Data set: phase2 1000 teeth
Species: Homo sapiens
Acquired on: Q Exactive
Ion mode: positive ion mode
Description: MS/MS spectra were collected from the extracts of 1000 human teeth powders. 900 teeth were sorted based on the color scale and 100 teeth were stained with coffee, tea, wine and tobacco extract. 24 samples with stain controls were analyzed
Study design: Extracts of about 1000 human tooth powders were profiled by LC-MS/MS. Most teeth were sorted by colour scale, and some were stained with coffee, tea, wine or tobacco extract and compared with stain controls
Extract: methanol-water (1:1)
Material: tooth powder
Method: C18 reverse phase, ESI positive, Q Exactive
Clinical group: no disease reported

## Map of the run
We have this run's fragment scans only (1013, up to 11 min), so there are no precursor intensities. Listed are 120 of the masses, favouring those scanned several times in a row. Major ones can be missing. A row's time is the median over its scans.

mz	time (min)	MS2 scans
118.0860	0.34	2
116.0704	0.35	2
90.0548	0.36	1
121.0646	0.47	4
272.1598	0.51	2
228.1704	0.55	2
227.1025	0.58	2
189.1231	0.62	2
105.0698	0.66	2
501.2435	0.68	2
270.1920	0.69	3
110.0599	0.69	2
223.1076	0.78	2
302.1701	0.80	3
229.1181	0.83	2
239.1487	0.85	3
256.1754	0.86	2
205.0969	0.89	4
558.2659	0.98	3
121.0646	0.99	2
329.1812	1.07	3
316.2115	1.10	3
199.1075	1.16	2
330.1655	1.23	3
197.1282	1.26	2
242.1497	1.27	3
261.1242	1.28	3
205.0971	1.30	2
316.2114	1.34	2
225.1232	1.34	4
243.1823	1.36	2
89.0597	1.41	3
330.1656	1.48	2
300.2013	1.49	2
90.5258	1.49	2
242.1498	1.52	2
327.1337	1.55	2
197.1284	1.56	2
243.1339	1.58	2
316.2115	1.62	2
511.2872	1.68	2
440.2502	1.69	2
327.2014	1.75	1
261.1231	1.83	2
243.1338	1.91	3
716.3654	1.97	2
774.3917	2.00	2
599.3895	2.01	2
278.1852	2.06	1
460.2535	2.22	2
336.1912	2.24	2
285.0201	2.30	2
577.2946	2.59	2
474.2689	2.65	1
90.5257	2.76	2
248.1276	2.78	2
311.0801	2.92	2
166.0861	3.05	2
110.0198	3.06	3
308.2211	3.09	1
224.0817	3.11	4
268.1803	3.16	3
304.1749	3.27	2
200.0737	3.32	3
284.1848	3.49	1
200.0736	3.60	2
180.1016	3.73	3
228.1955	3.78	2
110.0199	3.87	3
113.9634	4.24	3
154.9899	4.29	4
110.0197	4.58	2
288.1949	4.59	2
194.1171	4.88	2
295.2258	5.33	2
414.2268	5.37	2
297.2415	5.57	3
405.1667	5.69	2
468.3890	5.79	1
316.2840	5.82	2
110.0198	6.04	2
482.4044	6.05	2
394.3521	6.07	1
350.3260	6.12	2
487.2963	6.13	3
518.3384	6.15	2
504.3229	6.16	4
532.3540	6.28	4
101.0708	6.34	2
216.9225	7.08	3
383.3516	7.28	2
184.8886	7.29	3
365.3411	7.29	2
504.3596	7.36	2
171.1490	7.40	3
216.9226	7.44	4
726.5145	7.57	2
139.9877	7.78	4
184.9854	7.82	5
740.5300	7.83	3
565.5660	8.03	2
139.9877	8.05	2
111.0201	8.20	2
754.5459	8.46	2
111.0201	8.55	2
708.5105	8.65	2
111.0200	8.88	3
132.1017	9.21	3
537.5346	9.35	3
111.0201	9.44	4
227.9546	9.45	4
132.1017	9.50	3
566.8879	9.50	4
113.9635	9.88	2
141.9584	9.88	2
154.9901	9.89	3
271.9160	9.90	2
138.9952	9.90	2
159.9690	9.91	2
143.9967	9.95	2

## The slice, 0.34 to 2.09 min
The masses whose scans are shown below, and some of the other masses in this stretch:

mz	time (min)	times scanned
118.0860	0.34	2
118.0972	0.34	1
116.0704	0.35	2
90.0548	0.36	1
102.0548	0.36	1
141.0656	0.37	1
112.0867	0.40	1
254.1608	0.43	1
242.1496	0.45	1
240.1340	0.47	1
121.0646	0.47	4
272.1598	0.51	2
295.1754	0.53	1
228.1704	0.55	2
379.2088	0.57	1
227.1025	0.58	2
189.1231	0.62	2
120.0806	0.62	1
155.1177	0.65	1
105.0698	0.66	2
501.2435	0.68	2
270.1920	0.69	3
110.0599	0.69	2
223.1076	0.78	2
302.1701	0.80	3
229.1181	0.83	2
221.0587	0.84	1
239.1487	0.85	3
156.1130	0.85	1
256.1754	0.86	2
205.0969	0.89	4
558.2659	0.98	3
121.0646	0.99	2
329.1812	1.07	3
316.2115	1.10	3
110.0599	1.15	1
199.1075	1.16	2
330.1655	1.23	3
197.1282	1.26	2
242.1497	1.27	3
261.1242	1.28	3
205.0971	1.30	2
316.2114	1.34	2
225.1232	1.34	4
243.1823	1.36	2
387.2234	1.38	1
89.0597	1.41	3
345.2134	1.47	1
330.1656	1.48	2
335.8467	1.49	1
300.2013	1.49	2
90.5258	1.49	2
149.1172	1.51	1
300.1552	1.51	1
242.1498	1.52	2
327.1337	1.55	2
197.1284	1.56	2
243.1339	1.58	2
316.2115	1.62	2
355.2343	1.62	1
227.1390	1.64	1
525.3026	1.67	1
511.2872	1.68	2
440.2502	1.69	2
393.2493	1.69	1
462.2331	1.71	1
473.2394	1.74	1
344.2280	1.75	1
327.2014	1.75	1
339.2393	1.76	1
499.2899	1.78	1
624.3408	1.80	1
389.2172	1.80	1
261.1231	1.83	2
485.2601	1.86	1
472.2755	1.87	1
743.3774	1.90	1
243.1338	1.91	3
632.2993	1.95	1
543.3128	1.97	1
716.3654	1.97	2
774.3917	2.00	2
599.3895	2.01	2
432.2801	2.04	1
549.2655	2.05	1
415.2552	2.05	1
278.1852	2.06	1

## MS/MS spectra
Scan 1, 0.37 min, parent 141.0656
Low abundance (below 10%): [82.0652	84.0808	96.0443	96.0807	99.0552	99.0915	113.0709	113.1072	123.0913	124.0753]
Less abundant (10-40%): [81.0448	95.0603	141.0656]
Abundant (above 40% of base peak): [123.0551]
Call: Composition C6H9N2O2+; not identified further.

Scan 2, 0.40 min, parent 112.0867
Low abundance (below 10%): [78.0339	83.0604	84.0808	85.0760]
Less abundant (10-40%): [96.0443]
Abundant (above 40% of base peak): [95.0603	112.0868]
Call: Assigned product ions: 95.0603 C5H7N2+, 83.0604 C4H7N2+. C5H9N3, seen as [M+H]+; assigned to Histamine, NCCc1c[nH]cn1. Class: Organonitrogen compounds.
Possible structures for C5H9N3 [M+H]+ (probability): Histamine, NCCc1c[nH]cn1, p=93% | none of these, p=7%

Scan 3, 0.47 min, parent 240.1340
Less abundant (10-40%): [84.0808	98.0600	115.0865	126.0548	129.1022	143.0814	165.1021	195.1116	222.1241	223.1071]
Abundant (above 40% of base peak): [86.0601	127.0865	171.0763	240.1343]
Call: Composition C11H18N3O3+; not identified further.

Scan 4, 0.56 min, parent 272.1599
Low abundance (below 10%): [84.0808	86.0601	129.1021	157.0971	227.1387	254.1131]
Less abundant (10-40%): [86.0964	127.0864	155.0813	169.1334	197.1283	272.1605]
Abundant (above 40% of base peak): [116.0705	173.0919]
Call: Likely formula C12H21N3O4 ([M+H]+, ion C12H22N3O4+).
Possible structures for C12H21N3O4 [M+H]+ (probability): Val-Gly-Pro, CC(C)C(N)C(=O)NCC(=O)N1CCCC1C(=O)O, p=26% | none of these, p=74%

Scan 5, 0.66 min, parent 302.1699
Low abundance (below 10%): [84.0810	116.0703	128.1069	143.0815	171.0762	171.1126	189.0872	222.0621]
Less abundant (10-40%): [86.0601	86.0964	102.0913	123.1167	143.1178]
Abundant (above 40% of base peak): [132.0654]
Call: Likely formula C13H23N3O5 ([M+H]+, ion C13H24N3O5+).
Possible structures for C13H23N3O5 [M+H]+ (probability): CC(C)CC(NC(=O)CN)C(=O)N1CC(O)CC1C(=O)O, p=27% | CCC(C)C(NC(=O)CN)C(=O)N1CC(O)CC1C(=O)O (in silico), p=6% | none of these, p=67%

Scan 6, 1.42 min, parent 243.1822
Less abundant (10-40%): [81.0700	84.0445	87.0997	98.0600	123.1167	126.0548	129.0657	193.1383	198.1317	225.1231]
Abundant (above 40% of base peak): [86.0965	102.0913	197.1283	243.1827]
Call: Fragments with one fitting formula: 123.1167 C9H15+, 102.0913 C5H12NO+, 98.0600 C5H8NO+, 86.0965 C5H12N+, 84.0445 C4H6NO+. No confident formula. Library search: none.

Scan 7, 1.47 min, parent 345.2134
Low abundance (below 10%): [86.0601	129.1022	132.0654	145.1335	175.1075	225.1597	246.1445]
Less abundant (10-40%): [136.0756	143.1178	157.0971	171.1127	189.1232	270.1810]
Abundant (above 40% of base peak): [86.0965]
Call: Precursor loses C2H5NO2 to 270.1810. Assigned product ions: 136.0756 C8H10NO+, 86.0965 C5H12N+. Likely formula C15H28N4O5 ([M+H]+, ion C15H29N4O5+).

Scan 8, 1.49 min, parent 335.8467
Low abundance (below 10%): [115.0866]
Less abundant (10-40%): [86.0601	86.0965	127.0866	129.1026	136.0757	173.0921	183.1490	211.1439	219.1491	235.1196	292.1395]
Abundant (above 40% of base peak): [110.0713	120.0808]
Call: Fragments with one fitting formula: 129.1026 C6H13N2O+, 120.0808 C8H10N+, 110.0713 C5H8N3+, 86.0965 C5H12N+, 86.0601 C4H8NO+. No confident formula. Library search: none.

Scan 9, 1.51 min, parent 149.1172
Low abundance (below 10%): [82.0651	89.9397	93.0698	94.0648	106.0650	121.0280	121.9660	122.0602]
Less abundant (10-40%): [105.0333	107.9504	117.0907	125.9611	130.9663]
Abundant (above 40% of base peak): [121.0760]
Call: Precursor loses CH4O to 117.0907. No confident formula. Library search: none.

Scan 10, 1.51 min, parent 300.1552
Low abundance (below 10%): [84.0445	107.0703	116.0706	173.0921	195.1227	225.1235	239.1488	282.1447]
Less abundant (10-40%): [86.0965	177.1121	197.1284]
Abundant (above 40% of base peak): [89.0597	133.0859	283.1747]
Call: Likely formula C13H21N3O5 ([M+H]+, ion C13H22N3O5+).

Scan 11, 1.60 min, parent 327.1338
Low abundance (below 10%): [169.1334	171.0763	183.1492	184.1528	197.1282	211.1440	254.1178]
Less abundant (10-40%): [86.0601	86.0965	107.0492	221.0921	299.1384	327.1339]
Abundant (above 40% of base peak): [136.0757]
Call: Precursor loses CO to 299.1384. [M+H]+ of C18H18N2O4; probably O=C1NC(Cc2ccc(O)cc2)C(=O)NC1Cc1ccc(O)cc1 or a near isomer.

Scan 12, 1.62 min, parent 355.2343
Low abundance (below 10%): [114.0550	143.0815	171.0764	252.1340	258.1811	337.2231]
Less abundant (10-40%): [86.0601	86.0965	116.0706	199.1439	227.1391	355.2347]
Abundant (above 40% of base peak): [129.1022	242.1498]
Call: Assigned product ions: 242.1498 C11H20N3O3+, 129.1022 C6H13N2O+. Likely formula C17H30N4O4 ([M+H]+, ion C17H31N4O4+).

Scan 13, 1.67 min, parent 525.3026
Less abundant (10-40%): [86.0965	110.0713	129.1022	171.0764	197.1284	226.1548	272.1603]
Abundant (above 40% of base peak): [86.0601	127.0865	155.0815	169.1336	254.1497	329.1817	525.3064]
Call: Fragments with one fitting formula: 169.1336 C9H17N2O+, 155.0815 C7H11N2O2+, 127.0865 C6H11N2O+, 110.0713 C5H8N3+, 86.0601 C4H8NO+. Formula candidates: C24H41N6O7+, score 0.26. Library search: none.

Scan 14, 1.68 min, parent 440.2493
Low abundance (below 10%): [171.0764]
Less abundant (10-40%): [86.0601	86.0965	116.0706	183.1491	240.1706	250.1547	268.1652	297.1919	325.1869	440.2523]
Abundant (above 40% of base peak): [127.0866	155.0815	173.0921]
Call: Tentatively CC(C)CC(NC(=O)C1CCCN1C(=O)CN)C(=O)NCC(=O)N1CCCC1C(=O)O or a related isomer (C20H33N5O6, [M+H]+).

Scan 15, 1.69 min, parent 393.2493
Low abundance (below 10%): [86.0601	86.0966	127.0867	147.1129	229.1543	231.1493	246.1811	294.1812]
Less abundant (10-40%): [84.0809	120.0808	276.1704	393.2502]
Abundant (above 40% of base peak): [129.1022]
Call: Assigned product ions: 276.1704 C15H22N3O2+, 129.1022 C6H13N2O+, 84.0809 C5H10N+. [M+H]+ of C20H32N4O4; probably Phe-Lys-Val, CC(C)C(NC(=O)C(CCCCN)NC(=O)C(N)Cc1ccccc1)C(=O)O or a near isomer. Class: Polypeptides.

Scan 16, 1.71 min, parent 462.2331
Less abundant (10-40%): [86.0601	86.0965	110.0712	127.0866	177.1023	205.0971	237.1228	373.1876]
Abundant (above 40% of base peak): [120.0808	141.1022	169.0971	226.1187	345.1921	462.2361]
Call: Appears at about the same time as scan 14, and the two masses fit one molecule, C20H33N5O6, as [M+H]+ there and [M+Na]+ here. From this scan alone: Fragments with one fitting formula: 169.0971 C8H13N2O2+, 141.1022 C7H13N2O+, 120.0808 C8H10N+, 86.0965 C5H12N+, 86.0601 C4H8NO+. Formula candidates: C22H32N5O6+, score 0.30. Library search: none.

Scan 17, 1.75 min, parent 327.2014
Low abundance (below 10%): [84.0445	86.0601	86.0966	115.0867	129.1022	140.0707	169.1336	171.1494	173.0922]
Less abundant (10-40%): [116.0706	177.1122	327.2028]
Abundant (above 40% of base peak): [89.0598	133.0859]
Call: C14H30O8, seen as [M+H]+; assigned to heptaethylene glycol, OCCOCCOCCOCCOCCOCCOCCO. This scan alone may not settle the call.
Possible structures for C14H30O8 [M+H]+ (probability): heptaethylene glycol, OCCOCCOCCOCCOCCOCCOCCO, p=93% | none of these, p=7%

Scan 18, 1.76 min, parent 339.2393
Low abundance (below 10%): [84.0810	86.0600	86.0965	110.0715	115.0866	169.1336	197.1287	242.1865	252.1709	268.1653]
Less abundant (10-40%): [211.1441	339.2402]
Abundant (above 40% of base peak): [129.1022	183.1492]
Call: Fragments with one fitting formula: 169.1336 C9H17N2O+, 129.1022 C6H13N2O+, 115.0866 C5H11N2O+, 86.0965 C5H12N+. Formula candidates: C17H31N4O3+, score 0.62. The first would be C17H30N4O3 as [M+H]+. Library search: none.

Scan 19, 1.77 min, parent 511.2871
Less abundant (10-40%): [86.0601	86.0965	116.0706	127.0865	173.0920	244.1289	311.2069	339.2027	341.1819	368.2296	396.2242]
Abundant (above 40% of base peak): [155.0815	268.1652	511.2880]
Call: Tentative composition C23H39N6O7+. This spectrum alone may not be enough to confirm it.

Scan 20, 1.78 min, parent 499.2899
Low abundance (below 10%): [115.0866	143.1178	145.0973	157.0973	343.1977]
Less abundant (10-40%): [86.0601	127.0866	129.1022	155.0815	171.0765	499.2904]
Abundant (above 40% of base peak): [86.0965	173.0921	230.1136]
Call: Fragments with one fitting formula: 173.0921 C7H13N2O3+, 155.0815 C7H11N2O2+, 129.1022 C6H13N2O+, 127.0866 C6H11N2O+, 86.0965 C5H12N+. Formula candidates: C27H39N4O5+, score 0.31. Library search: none.

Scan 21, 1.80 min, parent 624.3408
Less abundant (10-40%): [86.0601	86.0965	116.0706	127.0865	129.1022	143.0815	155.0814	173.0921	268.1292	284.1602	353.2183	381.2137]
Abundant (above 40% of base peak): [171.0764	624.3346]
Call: Fragments with one fitting formula: 171.0764 C7H11N2O3+, 129.1022 C6H13N2O+, 116.0706 C5H10NO2+, 86.0965 C5H12N+, 86.0601 C4H8NO+. No confident formula. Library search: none.

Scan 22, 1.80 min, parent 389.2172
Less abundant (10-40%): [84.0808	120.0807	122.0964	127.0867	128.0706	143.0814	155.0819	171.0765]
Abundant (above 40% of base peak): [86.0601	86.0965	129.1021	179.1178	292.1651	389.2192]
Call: Formula candidates: C20H29N4O4+, score 0.62. The first would be C20H28N4O4 as [M+H]+. Under C20H29N4O4+: fragments: 292.1651 C15H22N3O3+, 179.1178 C10H15N2O+, 86.0965 C5H12N+, 86.0601 C4H8NO+. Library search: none.

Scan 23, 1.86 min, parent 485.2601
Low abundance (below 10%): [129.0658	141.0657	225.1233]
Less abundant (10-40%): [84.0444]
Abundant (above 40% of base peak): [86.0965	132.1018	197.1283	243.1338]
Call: Tentative composition C22H37N4O8+. Class: Carboxylic acids and derivatives.

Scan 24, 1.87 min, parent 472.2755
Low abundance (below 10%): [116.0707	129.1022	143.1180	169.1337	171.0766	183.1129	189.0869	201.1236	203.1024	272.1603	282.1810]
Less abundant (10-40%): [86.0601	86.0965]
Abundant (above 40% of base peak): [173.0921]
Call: Tentative composition C21H38N5O7+. This spectrum alone may not be enough to confirm it.

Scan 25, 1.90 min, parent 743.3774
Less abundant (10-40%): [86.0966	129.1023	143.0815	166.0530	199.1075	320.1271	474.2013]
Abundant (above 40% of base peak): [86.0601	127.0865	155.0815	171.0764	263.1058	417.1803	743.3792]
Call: Fragments with one fitting formula: 171.0764 C7H11N2O3+, 155.0815 C7H11N2O2+, 127.0865 C6H11N2O+, 86.0966 C5H12N+, 86.0601 C4H8NO+. No confident formula. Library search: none.

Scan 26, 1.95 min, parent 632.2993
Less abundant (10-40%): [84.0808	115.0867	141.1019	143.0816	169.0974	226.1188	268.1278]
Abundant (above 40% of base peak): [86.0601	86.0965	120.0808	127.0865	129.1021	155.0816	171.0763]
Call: Fragments with one fitting formula: 171.0763 C7H11N2O3+, 155.0816 C7H11N2O2+, 127.0865 C6H11N2O+, 86.0965 C5H12N+, 86.0601 C4H8NO+. Formula candidates: C32H46N3O8S+, score 0.11. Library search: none.

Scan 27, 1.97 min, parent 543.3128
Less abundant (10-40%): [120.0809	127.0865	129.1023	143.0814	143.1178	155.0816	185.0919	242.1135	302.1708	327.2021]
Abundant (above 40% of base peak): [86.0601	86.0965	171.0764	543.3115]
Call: Tentative composition C24H43N6O8+.

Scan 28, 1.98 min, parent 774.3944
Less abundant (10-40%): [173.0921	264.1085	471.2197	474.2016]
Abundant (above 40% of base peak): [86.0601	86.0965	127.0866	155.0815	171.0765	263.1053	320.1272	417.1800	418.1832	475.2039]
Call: Fragments with one fitting formula: 171.0765 C7H11N2O3+, 155.0815 C7H11N2O2+, 127.0866 C6H11N2O+, 86.0965 C5H12N+, 86.0601 C4H8NO+. No confident formula. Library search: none.

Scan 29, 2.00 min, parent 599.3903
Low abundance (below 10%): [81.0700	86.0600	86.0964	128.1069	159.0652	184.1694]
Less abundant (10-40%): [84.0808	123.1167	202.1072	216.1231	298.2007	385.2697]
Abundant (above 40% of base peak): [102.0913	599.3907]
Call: Fragments with one fitting formula: 128.1069 C7H14NO+, 123.1167 C9H15+, 102.0913 C5H12NO+, 84.0808 C5H10N+, 81.0700 C6H9+. Formula candidates: C31H55N2O9+, score 0.18. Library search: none.

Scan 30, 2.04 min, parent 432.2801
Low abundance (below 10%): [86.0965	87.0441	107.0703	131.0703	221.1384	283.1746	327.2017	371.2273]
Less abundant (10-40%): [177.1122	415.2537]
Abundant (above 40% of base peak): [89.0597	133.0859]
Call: Precursor loses NH3 to 415.2537. Fragment formulas: 415.2537 C18H39O10+, 177.1122 C8H17O4+, 133.0859 C6H13O3+, 89.0597 C4H9O2+. [M+NH4]+ of C18H38O10, probably Nonaethylene glycol, OCCOCCOCCOCCOCCOCCOCCOCCOCCO. Class: Organooxygen compounds.
Possible structures for C18H38O10 [M+NH4]+ (probability): Nonaethylene glycol, OCCOCCOCCOCCOCCOCCOCCOCCOCCO, p=88% | none of these, p=12%

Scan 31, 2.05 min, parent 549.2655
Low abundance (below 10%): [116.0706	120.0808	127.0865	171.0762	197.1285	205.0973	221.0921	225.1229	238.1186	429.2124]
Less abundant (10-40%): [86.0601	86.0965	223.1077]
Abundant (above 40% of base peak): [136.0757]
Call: Tentative composition C25H37N6O8+.

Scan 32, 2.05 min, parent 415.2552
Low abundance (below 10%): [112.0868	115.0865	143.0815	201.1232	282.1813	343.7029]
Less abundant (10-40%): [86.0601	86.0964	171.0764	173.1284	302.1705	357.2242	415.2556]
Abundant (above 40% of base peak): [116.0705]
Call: Peaks explained: 302.1705 C13H24N3O5+, 173.1284 C8H17N2O2+, 116.0705 C5H10NO2+, 86.0964 C5H12N+. Likely formula C19H34N4O6 ([M+H]+, ion C19H35N4O6+).

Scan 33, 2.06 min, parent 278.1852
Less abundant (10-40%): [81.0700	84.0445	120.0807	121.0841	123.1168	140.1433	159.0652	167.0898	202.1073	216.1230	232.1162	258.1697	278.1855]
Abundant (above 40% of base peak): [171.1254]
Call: Fragments with one fitting formula: 140.1433 C9H18N+, 123.1168 C9H15+, 120.0807 C8H10N+, 84.0445 C4H6NO+, 81.0700 C6H9+. Formula candidates: C15H24N3O2+, score 0.08. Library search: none.

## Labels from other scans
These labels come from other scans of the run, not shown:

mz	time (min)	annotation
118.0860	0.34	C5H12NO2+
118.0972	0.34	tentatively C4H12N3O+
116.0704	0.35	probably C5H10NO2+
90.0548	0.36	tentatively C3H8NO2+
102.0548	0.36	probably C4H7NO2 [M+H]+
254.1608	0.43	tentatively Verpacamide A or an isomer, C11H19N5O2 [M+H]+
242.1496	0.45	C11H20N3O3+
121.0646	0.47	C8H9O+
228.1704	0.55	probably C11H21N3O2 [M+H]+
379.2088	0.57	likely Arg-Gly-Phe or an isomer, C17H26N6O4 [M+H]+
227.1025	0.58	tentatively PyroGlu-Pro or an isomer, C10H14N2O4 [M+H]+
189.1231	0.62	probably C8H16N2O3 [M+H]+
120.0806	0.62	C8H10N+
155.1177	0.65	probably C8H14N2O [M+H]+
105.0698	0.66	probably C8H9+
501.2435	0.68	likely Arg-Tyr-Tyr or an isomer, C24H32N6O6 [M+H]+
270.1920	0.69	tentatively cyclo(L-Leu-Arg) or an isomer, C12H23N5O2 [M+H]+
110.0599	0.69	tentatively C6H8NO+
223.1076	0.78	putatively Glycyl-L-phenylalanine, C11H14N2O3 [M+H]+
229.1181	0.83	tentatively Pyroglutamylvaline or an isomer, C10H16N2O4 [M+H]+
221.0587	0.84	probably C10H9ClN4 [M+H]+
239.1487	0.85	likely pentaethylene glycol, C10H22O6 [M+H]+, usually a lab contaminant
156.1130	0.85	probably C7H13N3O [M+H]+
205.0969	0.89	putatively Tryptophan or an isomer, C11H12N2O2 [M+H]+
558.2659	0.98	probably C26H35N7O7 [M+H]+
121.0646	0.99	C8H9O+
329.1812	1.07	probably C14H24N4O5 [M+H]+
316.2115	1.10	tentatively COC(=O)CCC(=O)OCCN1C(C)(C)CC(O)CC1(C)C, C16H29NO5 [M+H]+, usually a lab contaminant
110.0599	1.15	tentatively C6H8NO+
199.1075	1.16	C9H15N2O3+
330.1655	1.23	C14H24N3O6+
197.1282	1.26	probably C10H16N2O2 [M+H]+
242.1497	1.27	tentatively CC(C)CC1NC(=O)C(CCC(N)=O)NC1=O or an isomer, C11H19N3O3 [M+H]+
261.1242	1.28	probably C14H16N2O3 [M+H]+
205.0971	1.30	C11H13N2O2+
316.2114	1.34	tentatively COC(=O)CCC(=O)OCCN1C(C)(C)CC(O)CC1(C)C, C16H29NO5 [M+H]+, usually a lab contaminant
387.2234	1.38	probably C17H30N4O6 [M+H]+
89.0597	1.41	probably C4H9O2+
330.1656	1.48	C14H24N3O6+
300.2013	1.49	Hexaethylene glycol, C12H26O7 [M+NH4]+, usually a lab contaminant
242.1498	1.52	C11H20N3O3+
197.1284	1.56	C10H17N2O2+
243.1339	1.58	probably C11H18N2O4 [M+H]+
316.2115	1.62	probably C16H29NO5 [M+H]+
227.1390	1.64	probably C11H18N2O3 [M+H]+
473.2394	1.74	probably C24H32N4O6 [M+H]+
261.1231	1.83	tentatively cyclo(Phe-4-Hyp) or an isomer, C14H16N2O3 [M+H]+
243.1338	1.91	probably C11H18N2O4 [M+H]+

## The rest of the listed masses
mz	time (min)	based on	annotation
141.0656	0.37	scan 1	C6H9N2O2+
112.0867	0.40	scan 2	Histamine, C5H9N3 [M+H]+
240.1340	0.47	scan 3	C11H18N3O3+
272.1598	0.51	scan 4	probably C12H21N3O4 [M+H]+
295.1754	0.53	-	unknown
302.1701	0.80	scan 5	probably C13H23N3O5 [M+H]+
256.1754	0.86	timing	probably [M+NH4]+ of the molecule that gives 239.1487 (likely pentaethylene glycol), usually a lab contaminant
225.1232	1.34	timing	probably [M+H-NH3]+ of the molecule that gives 242.1497 (tentatively CC(C)CC1NC(=O)C(CCC(N)=O)NC1=O or an isomer)
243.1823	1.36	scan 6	unknown
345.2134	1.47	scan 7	probably C15H28N4O5 [M+H]+
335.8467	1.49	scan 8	unknown
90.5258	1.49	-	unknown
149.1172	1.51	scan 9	unknown
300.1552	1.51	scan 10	probably C13H21N3O5 [M+H]+
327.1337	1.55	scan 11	likely O=C1NC(Cc2ccc(O)cc2)C(=O)NC1Cc1ccc(O)cc1 or an isomer, C18H18N2O4 [M+H]+
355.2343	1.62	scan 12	probably C17H30N4O4 [M+H]+
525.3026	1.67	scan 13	unknown
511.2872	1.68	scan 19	tentatively C23H39N6O7+
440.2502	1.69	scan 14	tentatively CC(C)CC(NC(=O)C1CCCN1C(=O)CN)C(=O)NCC(=O)N1CCCC1C(=O)O or an isomer, C20H33N5O6 [M+H]+
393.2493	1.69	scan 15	likely Phe-Lys-Val or an isomer, C20H32N4O4 [M+H]+
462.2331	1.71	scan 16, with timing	probably [M+Na]+ of the molecule that gives 440.2502 (C20H33N5O6)
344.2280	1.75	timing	probably [M+NH4]+ of the molecule that gives 327.2014 (likely heptaethylene glycol), usually a lab contaminant
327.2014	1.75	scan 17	likely heptaethylene glycol, C14H30O8 [M+H]+, usually a lab contaminant
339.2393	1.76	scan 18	unknown
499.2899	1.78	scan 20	unknown
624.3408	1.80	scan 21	unknown
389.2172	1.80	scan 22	unknown
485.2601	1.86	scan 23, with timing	probably [2M+H]+ of the molecule that gives 243.1338 (C11H18N2O4)
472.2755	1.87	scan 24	tentatively C21H38N5O7+
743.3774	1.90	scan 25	unknown
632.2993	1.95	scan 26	unknown
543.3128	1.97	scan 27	tentatively C24H43N6O8+
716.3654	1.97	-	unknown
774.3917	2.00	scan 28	unknown
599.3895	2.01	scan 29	unknown
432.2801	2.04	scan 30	likely Nonaethylene glycol, C18H38O10 [M+NH4]+, usually a lab contaminant
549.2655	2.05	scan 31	tentatively C25H37N6O8+
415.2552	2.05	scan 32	probably C19H34N4O6 [M+H]+
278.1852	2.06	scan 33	unknown

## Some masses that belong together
- At 0.85 min, 2 masses probably come from one molecule, likely pentaethylene glycol (C10H22O6), usually a lab contaminant: 239.1487 [M+H]+ and 256.1754 [M+NH4]+.
- At 1.27 min, 2 masses probably come from one molecule, tentatively CC(C)CC1NC(=O)C(CCC(N)=O)NC1=O or an isomer (C11H19N3O3): 242.1497 [M+H]+ and 225.1232 [M+H-NH3]+.
- At 1.69 min, 2 masses probably come from one molecule, tentatively CC(C)CC(NC(=O)C1CCCN1C(=O)CN)C(=O)NCC(=O)N1CCCC1C(=O)O or an isomer (C20H33N5O6): 440.2502 [M+H]+ and 462.2331 [M+Na]+.
- At 1.75 min, 2 masses probably come from one molecule, likely heptaethylene glycol (C14H30O8), usually a lab contaminant: 327.2014 [M+H]+ and 344.2280 [M+NH4]+.
- At 1.91 min, 2 masses probably come from one molecule, C11H18N2O4: 243.1338 [M+H]+ and 485.2601 [2M+H]+.